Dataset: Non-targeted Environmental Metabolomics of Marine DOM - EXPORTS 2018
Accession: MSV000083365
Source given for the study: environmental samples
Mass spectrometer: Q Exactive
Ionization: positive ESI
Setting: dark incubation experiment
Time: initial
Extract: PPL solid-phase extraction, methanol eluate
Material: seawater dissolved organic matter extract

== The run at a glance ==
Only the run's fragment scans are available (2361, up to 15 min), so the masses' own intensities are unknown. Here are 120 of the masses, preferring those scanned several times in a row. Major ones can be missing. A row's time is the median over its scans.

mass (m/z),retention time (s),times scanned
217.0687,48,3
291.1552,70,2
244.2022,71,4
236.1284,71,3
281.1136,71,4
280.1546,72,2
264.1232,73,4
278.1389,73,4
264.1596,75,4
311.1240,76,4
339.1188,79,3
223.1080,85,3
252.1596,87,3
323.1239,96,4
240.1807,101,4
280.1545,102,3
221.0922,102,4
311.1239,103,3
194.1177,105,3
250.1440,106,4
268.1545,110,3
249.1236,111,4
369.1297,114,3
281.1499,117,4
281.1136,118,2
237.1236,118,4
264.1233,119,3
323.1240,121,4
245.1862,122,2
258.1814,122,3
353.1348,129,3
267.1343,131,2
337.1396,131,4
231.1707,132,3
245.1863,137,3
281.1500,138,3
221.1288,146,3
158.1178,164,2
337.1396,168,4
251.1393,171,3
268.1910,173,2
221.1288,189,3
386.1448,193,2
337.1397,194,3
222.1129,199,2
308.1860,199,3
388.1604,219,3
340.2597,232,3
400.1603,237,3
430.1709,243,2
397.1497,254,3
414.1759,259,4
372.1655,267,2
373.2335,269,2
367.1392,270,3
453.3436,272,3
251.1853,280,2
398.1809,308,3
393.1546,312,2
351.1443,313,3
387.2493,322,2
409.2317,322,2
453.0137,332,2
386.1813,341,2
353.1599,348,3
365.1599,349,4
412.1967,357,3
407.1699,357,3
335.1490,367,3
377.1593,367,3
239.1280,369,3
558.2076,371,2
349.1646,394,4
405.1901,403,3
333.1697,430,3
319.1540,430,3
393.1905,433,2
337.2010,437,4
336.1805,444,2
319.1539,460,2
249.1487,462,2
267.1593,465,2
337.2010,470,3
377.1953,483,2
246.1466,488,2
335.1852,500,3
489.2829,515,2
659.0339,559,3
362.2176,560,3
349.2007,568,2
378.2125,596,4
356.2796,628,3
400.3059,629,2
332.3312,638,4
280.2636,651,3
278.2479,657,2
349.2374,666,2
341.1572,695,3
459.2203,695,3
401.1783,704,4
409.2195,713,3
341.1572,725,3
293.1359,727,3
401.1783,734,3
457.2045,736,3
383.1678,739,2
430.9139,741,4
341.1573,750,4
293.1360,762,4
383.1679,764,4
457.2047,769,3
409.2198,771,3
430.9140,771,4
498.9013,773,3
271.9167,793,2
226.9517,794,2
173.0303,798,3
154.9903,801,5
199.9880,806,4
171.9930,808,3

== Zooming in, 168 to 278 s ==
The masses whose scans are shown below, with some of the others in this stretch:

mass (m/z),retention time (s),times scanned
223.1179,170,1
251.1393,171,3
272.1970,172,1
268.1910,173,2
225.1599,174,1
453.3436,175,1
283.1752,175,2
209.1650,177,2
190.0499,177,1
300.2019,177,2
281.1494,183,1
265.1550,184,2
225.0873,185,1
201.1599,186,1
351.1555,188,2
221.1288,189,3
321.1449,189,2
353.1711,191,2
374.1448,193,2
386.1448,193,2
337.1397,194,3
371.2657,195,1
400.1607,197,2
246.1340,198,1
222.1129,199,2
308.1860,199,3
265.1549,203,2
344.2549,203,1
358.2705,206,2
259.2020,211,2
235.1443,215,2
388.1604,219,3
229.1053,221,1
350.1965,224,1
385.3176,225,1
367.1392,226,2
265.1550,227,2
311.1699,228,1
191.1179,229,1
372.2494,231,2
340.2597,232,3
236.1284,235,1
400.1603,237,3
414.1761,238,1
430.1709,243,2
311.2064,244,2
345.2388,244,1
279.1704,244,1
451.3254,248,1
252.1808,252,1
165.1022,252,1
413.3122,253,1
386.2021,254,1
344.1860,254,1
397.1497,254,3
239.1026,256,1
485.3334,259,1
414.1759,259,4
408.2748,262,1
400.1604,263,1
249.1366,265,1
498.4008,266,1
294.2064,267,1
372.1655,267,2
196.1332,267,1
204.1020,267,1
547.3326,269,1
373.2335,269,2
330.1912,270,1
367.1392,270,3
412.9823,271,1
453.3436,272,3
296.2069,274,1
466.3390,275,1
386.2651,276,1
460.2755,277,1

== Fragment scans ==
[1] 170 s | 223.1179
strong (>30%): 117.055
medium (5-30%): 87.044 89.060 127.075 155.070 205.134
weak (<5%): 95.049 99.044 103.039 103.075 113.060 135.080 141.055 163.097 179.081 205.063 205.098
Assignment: Likely formula C9H18O6 ([M+H]+, ion C9H19O6+). (p = 0.98).
Peaks:
- 87.044 C4H7O2+
- 89.060 C4H9O2+
- 95.049 C6H7O+
- 117.055 C5H9O3+
- 127.075 C7H11O2+
- 141.055 C7H9O3+
- 155.070 C8H11O3+

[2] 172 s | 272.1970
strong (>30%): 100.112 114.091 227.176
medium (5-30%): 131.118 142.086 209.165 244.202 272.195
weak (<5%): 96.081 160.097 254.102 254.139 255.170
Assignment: Composition C13H26N3O3+; not identified further. (p = 0.95).
Chance of each structure for C13H25N3O3 [M+H]+:
- NC(=O)CCCCCNC(=O)CCCCCNC=O (in silico) (0.10)
- not listed (0.90)
Peaks:
- 100.112 C6H14N+
- 114.091 C6H12NO+
- 131.118 C6H15N2O+
- 142.086 C7H12NO2+
- 209.165 C12H21N2O+
- 227.176 C12H23N2O2+
- 244.202 C12H26N3O2+
- 272.195 C13H26N3O3+ (precursor)

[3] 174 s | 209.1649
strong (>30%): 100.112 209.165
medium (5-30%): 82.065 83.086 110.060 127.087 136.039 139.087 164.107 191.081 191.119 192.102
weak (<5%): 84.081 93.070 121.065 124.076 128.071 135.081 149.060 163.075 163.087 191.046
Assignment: Composition C12H21N2O+; not identified further. (p = 0.96).
Peaks:
- 82.065 C5H8N+
- 83.086 C6H11+
- 84.081 C5H10N+
- 100.112 C6H14N+
- 110.060 C6H8NO+
- 127.087 C6H11N2O+
- 139.087 C7H11N2O+
- 164.107 C10H14NO+
- 209.165 C12H21N2O+ (precursor)

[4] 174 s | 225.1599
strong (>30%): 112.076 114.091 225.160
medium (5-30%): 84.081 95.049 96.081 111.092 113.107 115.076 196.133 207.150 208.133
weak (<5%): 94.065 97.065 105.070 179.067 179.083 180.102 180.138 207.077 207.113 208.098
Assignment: Composition C12H21N2O2+; not identified further. (p = 0.98).
Peaks:
- 84.081 C5H10N+
- 94.065 C6H8N+
- 95.049 C6H7O+
- 96.081 C6H10N+
- 97.065 C6H9O+
- 105.070 C8H9+
- 111.092 C6H11N2+
- 112.076 C6H10NO+
- 113.107 C6H13N2+
- 114.091 C6H12NO+
- 115.076 C6H11O2+
- 180.102 C10H14NO2+
- 180.138 C11H18NO+
- 196.133 C11H18NO2+
- 207.150 C12H19N2O+
- 208.133 C12H18NO2+
- 225.160 C12H21N2O2+ (precursor)

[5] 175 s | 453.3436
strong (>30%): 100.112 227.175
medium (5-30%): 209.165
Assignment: Composition C24H45N4O4+; not identified further. (p = 0.91).
Peaks:
- 100.112 C6H14N+
- 209.165 C12H21N2O+
- 227.175 C12H23N2O2+

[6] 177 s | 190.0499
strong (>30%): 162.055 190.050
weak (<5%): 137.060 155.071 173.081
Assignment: [M+H]+ of C10H7NO3; best candidate, uncertain: Kynurenic acid, O=C(O)c1cc(=O)c2ccccc2[nH]1. (p = 0.63).
Chance of each structure for C10H7NO3 [M+H]+:
- Kynurenic acid, O=C(O)c1cc(=O)c2ccccc2[nH]1 (0.63)
- 8-hydroxy-2-quinolinecarboxylic acid, O=C(O)c1ccc2cccc(O)c2n1 (0.06)
- not listed (0.31)
Peaks:
- 162.055 C9H8NO2+
- 190.050 C10H8NO3+ (precursor)

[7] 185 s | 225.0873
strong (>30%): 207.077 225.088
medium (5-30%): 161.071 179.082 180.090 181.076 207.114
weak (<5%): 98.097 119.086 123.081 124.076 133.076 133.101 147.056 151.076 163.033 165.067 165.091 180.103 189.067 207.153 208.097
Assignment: Likely formula C10H12N2O4 ([M+H]+, ion C10H13N2O4+). (p = 0.93).
Peaks:
- 119.086 C9H11+
- 124.076 C7H10NO+
- 133.076 C8H9N2+
- 147.056 C8H7N2O+
- 151.076 C9H11O2+
- 161.071 C9H9N2O+
- 165.067 C8H9N2O2+
- 179.082 C9H11N2O2+
- 180.090 C9H12N2O2+•
- 189.067 C10H9N2O2+
- 207.077 C10H11N2O3+
- 225.088 C10H13N2O4+ (precursor)

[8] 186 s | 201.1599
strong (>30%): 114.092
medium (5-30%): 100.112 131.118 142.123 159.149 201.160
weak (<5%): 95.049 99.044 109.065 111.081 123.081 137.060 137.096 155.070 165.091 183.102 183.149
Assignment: Composition C10H21N2O2+; not identified further. (p = 1.00).
Peaks:
- 100.112 C6H14N+
- 114.092 C6H12NO+
- 131.118 C6H15N2O+
- 142.123 C8H16NO+
- 159.149 C8H19N2O+
- 201.160 C10H21N2O2+ (precursor)

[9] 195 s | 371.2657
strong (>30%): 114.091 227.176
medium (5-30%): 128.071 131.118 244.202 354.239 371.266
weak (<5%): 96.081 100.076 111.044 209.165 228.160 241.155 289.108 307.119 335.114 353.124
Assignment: Likely formula C18H34N4O4 ([M+H]+, ion C18H35N4O4+). (p = 0.96).
Chance of each structure for C18H34N4O4 [M+H]+:
- NC(=O)CCCCCNC(=O)CCCCCNC(=O)CCCCC(N)=O (in silico) (0.22)
- not listed (0.78)
Peaks:
- 114.091 C6H12NO+
- 128.071 C6H10NO2+
- 131.118 C6H15N2O+
- 227.176 C12H23N2O2+
- 244.202 C12H26N3O2+
- 354.239 C18H32N3O4+
- 371.266 C18H35N4O4+ (precursor)

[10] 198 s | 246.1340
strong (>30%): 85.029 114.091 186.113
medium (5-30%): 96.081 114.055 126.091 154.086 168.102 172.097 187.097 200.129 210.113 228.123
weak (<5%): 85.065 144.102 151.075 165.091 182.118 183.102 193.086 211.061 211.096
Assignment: acylcarnitine; CAR 4:1;O; C11H19NO5; [M+H]+.
Peaks:
- 85.029 C4H5O2+
- 96.081 C6H10N+
- 114.055 C5H8NO2+
- 114.091 C6H12NO+
- 126.091 C7H12NO+
- 144.102 C7H14NO2+
- 151.075 C9H11O2+
- 154.086 C8H12NO2+
- 168.102 C9H14NO2+
- 172.097 C8H14NO3+
- 182.118 C10H16NO2+
- 183.102 C10H15O3+
- 186.113 C9H16NO3+
- 187.097 C9H15O4+
- 210.113 C11H16NO3+
- 211.096 C11H15O4+
- 228.123 C11H18NO4+

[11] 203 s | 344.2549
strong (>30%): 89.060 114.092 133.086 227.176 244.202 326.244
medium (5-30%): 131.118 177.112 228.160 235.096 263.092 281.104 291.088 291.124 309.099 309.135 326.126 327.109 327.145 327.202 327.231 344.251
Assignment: Likely formula C17H33N3O4 ([M+H]+, ion C17H34N3O4+). (p = 0.91).
Peaks:
- 114.092 C6H12NO+
- 131.118 C6H15N2O+
- 227.176 C12H23N2O2+
- 228.160 C12H22NO3+
- 244.202 C12H26N3O2+
- 326.244 C17H32N3O3+
- 344.251 C17H34N3O4+ (precursor)

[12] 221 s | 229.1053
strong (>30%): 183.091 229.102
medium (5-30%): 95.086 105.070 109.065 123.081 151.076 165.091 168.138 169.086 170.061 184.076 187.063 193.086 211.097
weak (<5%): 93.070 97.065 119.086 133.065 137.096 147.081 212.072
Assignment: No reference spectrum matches. No formula scored well. Small ions: 137.096 C9H13O+, 119.086 C9H11+, 109.065 C7H9O+, 105.070 C8H9+, 97.065 C6H9O+, 95.086 C7H11+, 93.070 C7H9+.

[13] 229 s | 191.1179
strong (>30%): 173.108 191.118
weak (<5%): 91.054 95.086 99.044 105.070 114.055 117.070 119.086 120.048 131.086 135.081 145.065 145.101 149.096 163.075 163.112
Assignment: Composition C11H15N2O+; not identified further. (p = 0.99).
Peaks:
- 131.086 C10H11+
- 173.108 C11H13N2+
- 191.118 C11H15N2O+ (precursor)

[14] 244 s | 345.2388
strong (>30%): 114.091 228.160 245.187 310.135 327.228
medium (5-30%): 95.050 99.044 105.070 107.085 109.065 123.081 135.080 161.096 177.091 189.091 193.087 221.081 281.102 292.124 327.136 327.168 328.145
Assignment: Likely formula C17H32N2O5 ([M+H]+, ion C17H33N2O5+). This scan alone may not settle the call. (p = 0.91).
Peaks:
- 95.050 C6H7O+
- 99.044 C5H7O2+
- 105.070 C8H9+
- 107.085 C8H11+
- 109.065 C7H9O+
- 114.091 C6H12NO+
- 135.080 C9H11O+
- 161.096 C11H13O+
- 177.091 C11H13O2+
- 189.091 C12H13O2+
- 228.160 C12H22NO3+
- 245.187 C12H25N2O3+
- 327.228 C17H31N2O4+

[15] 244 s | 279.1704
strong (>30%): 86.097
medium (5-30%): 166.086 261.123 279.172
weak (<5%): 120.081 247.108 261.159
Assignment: Tentatively H-Leu-Phe-OH, CC(C)CC(N)C(=O)NC(Cc1ccccc1)C(=O)O or a related isomer (C15H22N2O3, [M+H]+). (p = 0.59).
Chance of each structure for C15H22N2O3 [M+H]+:
- H-Leu-Phe-OH, CC(C)CC(N)C(=O)NC(Cc1ccccc1)C(=O)O (0.27)
- H-Ile-Phe, CCC(C)C(N)C(=O)NC(Cc1ccccc1)C(=O)O (0.07)
- not listed (0.66)
Peaks:
- 86.097 C5H12N+
- 120.081 C8H10N+
- 166.086 C9H12NO2+
- 279.172 C15H23N2O3+ (precursor)

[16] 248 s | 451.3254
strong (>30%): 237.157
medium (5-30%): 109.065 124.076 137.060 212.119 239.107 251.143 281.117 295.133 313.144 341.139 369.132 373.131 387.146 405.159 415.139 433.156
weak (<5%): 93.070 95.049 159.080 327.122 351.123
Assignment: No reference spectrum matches. No formula scored well. Small ions: 137.060 C8H9O2+, 124.076 C7H10NO+, 109.065 C7H9O+.

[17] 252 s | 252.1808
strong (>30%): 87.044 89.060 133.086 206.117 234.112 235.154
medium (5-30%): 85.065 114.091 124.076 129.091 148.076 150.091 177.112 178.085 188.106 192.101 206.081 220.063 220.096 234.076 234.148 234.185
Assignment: Likely formula C11H22O5 ([M+NH4]+, ion C11H26NO5+). (p = 0.99).
Chance of each structure for C11H22O5 [M+NH4]+:
- 2-[2-[2-(2-prop-2-enoxyethoxy)ethoxy]ethoxy]ethanol, C=CCOCCOCCOCCOCCO (0.23)
- not listed (0.77)
Peaks:
- 85.065 C5H9O+
- 87.044 C4H7O2+
- 89.060 C4H9O2+
- 129.091 C7H13O2+
- 133.086 C6H13O3+
- 150.091 C9H12NO+
- 177.112 C8H17O4+
- 235.154 C11H23O5+

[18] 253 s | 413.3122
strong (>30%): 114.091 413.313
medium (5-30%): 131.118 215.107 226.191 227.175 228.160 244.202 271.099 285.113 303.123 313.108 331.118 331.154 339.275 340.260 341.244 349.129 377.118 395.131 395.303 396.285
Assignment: Ion formula probably C21H41N4O4+. (p = 0.57).
Peaks:
- 114.091 C6H12NO+
- 131.118 C6H15N2O+
- 215.107 C14H15O2+
- 226.191 C12H24N3O+
- 227.175 C12H23N2O2+
- 228.160 C12H22NO3+
- 244.202 C12H26N3O2+
- 339.275 C18H35N4O2+
- 340.260 C18H34N3O3+
- 341.244 C18H33N2O4+
- 396.285 C21H38N3O4+
- 413.313 C21H41N4O4+ (precursor)

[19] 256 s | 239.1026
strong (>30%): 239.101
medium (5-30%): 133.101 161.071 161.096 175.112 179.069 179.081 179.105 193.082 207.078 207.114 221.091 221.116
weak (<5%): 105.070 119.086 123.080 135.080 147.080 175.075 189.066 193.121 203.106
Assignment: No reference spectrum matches. No formula scored well. Neutral losses: CH4O to 207.078, C2H4O2 to 179.081. Small ions: 147.080 C10H11O+, 133.101 C10H13+, 119.086 C9H11+, 105.070 C8H9+.

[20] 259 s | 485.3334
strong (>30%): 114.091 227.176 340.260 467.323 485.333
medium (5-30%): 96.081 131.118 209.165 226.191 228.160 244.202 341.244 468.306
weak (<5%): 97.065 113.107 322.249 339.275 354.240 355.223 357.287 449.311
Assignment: Likely formula C24H44N4O6 ([M+H]+, ion C24H45N4O6+). (p = 0.92). Likely class: Carboxylic acids and derivatives.
Peaks:
- 96.081 C6H10N+
- 114.091 C6H12NO+
- 131.118 C6H15N2O+
- 209.165 C12H21N2O+
- 226.191 C12H24N3O+
- 227.176 C12H23N2O2+
- 228.160 C12H22NO3+
- 244.202 C12H26N3O2+
- 340.260 C18H34N3O3+
- 341.244 C18H33N2O4+
- 357.287 C18H37N4O3+
- 467.323 C24H43N4O5+
- 468.306 C24H42N3O6+
- 485.333 C24H45N4O6+ (precursor)

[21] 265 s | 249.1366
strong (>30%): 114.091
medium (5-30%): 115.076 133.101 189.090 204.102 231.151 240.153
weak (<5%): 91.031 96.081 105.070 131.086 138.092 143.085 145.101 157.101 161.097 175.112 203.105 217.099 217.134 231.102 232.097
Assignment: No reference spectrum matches. No formula scored well. Small ions: 133.101 C10H13+, 115.076 C6H11O2+, 114.091 C6H12NO+.

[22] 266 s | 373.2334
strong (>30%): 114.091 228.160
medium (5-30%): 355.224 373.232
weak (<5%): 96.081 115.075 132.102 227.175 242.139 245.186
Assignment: Likely formula C18H32N2O6 ([M+H]+, ion C18H33N2O6+). (p = 0.94).
Chance of each structure for C18H32N2O6 [M+H]+:
- O=C(O)CCCCCNC(=O)CCCCC(=O)NCCCCCC(=O)O (0.18)
- O=C(O)CCCCCNC(=O)CCCCCNC(=O)CCCCC(=O)O (in silico) (0.15)
- not listed (0.67)
Peaks:
- 114.091 C6H12NO+
- 132.102 C6H14NO2+
- 228.160 C12H22NO3+
- 355.224 C18H31N2O5+
- 373.232 C18H33N2O6+ (precursor)

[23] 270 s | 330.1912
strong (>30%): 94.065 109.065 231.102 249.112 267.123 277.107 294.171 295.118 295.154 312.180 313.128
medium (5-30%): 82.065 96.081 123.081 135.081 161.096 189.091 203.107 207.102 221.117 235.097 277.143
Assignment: Composition C16H28NO6+; not identified further. (p = 0.99).
Peaks:
- 82.065 C5H8N+
- 94.065 C6H8N+
- 96.081 C6H10N+
- 109.065 C7H9O+
- 135.081 C9H11O+
- 161.096 C11H13O+
- 203.107 C13H15O2+
- 221.117 C13H17O3+
- 231.102 C14H15O3+
- 235.097 C13H15O4+
- 249.112 C14H17O4+
- 267.123 C14H19O5+
- 277.143 C16H21O4+
- 294.171 C16H24NO4+
- 295.154 C16H23O5+
- 312.180 C16H26NO5+

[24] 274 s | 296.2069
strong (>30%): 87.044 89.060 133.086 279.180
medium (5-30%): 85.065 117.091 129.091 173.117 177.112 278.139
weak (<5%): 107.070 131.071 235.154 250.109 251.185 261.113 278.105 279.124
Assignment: Likely formula C13H26O6 ([M+NH4]+, ion C13H30NO6+). (p = 0.98).
Chance of each structure for C13H26O6 [M+NH4]+:
- C=CCOCCOCCOCCOCCOCCO (0.49)
- not listed (0.51)
Peaks:
- 85.065 C5H9O+
- 87.044 C4H7O2+
- 89.060 C4H9O2+
- 117.091 C6H13O2+
- 129.091 C7H13O2+
- 133.086 C6H13O3+
- 177.112 C8H17O4+
- 279.180 C13H27O6+

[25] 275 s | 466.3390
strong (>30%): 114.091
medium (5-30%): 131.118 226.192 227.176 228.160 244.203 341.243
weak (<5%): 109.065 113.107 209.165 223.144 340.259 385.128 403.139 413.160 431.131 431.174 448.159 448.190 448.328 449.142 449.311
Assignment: C24H44N5O4+ fits the precursor's mass; [M+H]+ of C24H43N5O4. Structure not assigned.
Peaks:
- 114.091 C6H12NO+
- 131.118 C6H15N2O+
- 223.144 C12H19N2O2+
- 226.192 C12H24N3O+
- 227.176 C12H23N2O2+
- 228.160 C12H22NO3+
- 244.203 C12H26N3O2+
- 341.243 C18H33N2O4+

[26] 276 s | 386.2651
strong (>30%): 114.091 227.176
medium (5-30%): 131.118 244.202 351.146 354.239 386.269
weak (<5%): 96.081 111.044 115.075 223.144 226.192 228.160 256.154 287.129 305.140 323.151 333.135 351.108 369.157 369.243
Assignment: Likely formula C19H35N3O5 ([M+H]+, ion C19H36N3O5+). (p = 0.97).
Peaks:
- 114.091 C6H12NO+
- 131.118 C6H15N2O+
- 226.192 C12H24N3O+
- 227.176 C12H23N2O2+
- 244.202 C12H26N3O2+
- 354.239 C18H32N3O4+
- 386.269 C19H36N3O5+ (precursor)

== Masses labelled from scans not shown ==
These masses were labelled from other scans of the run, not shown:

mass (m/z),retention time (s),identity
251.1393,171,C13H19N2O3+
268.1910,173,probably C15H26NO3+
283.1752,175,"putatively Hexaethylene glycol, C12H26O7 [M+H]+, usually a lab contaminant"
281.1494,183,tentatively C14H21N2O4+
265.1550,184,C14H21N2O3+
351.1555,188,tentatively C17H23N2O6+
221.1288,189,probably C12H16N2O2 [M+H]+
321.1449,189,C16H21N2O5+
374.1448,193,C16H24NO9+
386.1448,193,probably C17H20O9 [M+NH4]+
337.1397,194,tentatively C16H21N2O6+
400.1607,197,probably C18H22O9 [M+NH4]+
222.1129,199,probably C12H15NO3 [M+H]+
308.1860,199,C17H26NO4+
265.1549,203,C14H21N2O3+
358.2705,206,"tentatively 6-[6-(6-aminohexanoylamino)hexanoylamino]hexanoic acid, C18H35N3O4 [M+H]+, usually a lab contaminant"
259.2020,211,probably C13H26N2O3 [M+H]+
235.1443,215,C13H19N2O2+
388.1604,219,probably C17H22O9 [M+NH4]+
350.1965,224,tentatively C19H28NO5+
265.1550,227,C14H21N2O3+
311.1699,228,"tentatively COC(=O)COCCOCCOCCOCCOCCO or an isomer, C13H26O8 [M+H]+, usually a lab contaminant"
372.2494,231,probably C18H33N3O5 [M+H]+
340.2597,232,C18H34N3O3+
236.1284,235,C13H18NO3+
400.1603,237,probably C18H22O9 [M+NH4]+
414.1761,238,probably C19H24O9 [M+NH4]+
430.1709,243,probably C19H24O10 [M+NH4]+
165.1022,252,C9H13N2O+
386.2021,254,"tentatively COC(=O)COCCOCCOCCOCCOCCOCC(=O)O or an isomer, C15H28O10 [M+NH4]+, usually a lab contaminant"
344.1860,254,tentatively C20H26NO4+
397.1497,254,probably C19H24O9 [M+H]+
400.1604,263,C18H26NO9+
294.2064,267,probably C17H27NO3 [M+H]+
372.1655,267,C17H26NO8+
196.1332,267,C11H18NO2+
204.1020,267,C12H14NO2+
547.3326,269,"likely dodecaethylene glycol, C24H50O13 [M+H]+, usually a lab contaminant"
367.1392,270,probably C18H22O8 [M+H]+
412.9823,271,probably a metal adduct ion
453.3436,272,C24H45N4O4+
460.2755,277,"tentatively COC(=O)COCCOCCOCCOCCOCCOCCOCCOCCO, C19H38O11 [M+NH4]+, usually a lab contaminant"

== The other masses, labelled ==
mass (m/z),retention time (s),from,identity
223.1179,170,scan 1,probably C9H18O6 [M+H]+
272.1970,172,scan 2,C13H26N3O3+
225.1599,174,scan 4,C12H21N2O2+
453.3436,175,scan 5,C24H45N4O4+
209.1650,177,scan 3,C12H21N2O+
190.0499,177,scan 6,"tentatively Kynurenic acid, C10H7NO3 [M+H]+"
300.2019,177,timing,"probably [M+NH4]+ of the molecule that gives 283.1752 (putatively Hexaethylene glycol), usually a lab contaminant"
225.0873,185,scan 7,probably C10H12N2O4 [M+H]+
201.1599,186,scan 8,C10H21N2O2+
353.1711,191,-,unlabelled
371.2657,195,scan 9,probably C18H34N4O4 [M+H]+
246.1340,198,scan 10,"CAR 4:1;O, C11H19NO5 [M+H]+"
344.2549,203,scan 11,probably C17H33N3O4 [M+H]+
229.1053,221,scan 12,unlabelled
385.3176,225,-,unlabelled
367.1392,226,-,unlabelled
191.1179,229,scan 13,C11H15N2O+
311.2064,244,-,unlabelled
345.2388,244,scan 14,probably C17H32N2O5 [M+H]+
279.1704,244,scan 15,"tentatively H-Leu-Phe-OH or an isomer, C15H22N2O3 [M+H]+"
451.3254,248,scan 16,unlabelled
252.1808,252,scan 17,"probably C11H22O5 [M+NH4]+, in a PEG-type series, so probably a contaminant"
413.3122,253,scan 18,tentatively C21H41N4O4+
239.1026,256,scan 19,unlabelled
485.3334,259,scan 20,probably C24H44N4O6 [M+H]+
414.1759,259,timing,probably [M+NH4]+ of the molecule that gives 397.1497 (C19H24O9)
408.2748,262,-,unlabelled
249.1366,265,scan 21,unlabelled
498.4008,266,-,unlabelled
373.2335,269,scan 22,probably C18H32N2O6 [M+H]+
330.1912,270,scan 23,C16H28NO6+
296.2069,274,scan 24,"probably C13H26O6 [M+NH4]+, in a PEG-type series, so probably a contaminant"
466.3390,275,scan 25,probably C24H43N5O4 [M+H]+
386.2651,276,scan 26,probably C19H35N3O5 [M+H]+

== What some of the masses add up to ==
- At 175 s, 2 masses probably come from one molecule, putatively Hexaethylene glycol (C12H26O7), usually a lab contaminant: 283.1752 [M+H]+ and 300.2019 [M+NH4]+.
- At 254 s, 2 masses probably come from one molecule, C19H24O9: 397.1497 [M+H]+ and 414.1759 [M+NH4]+.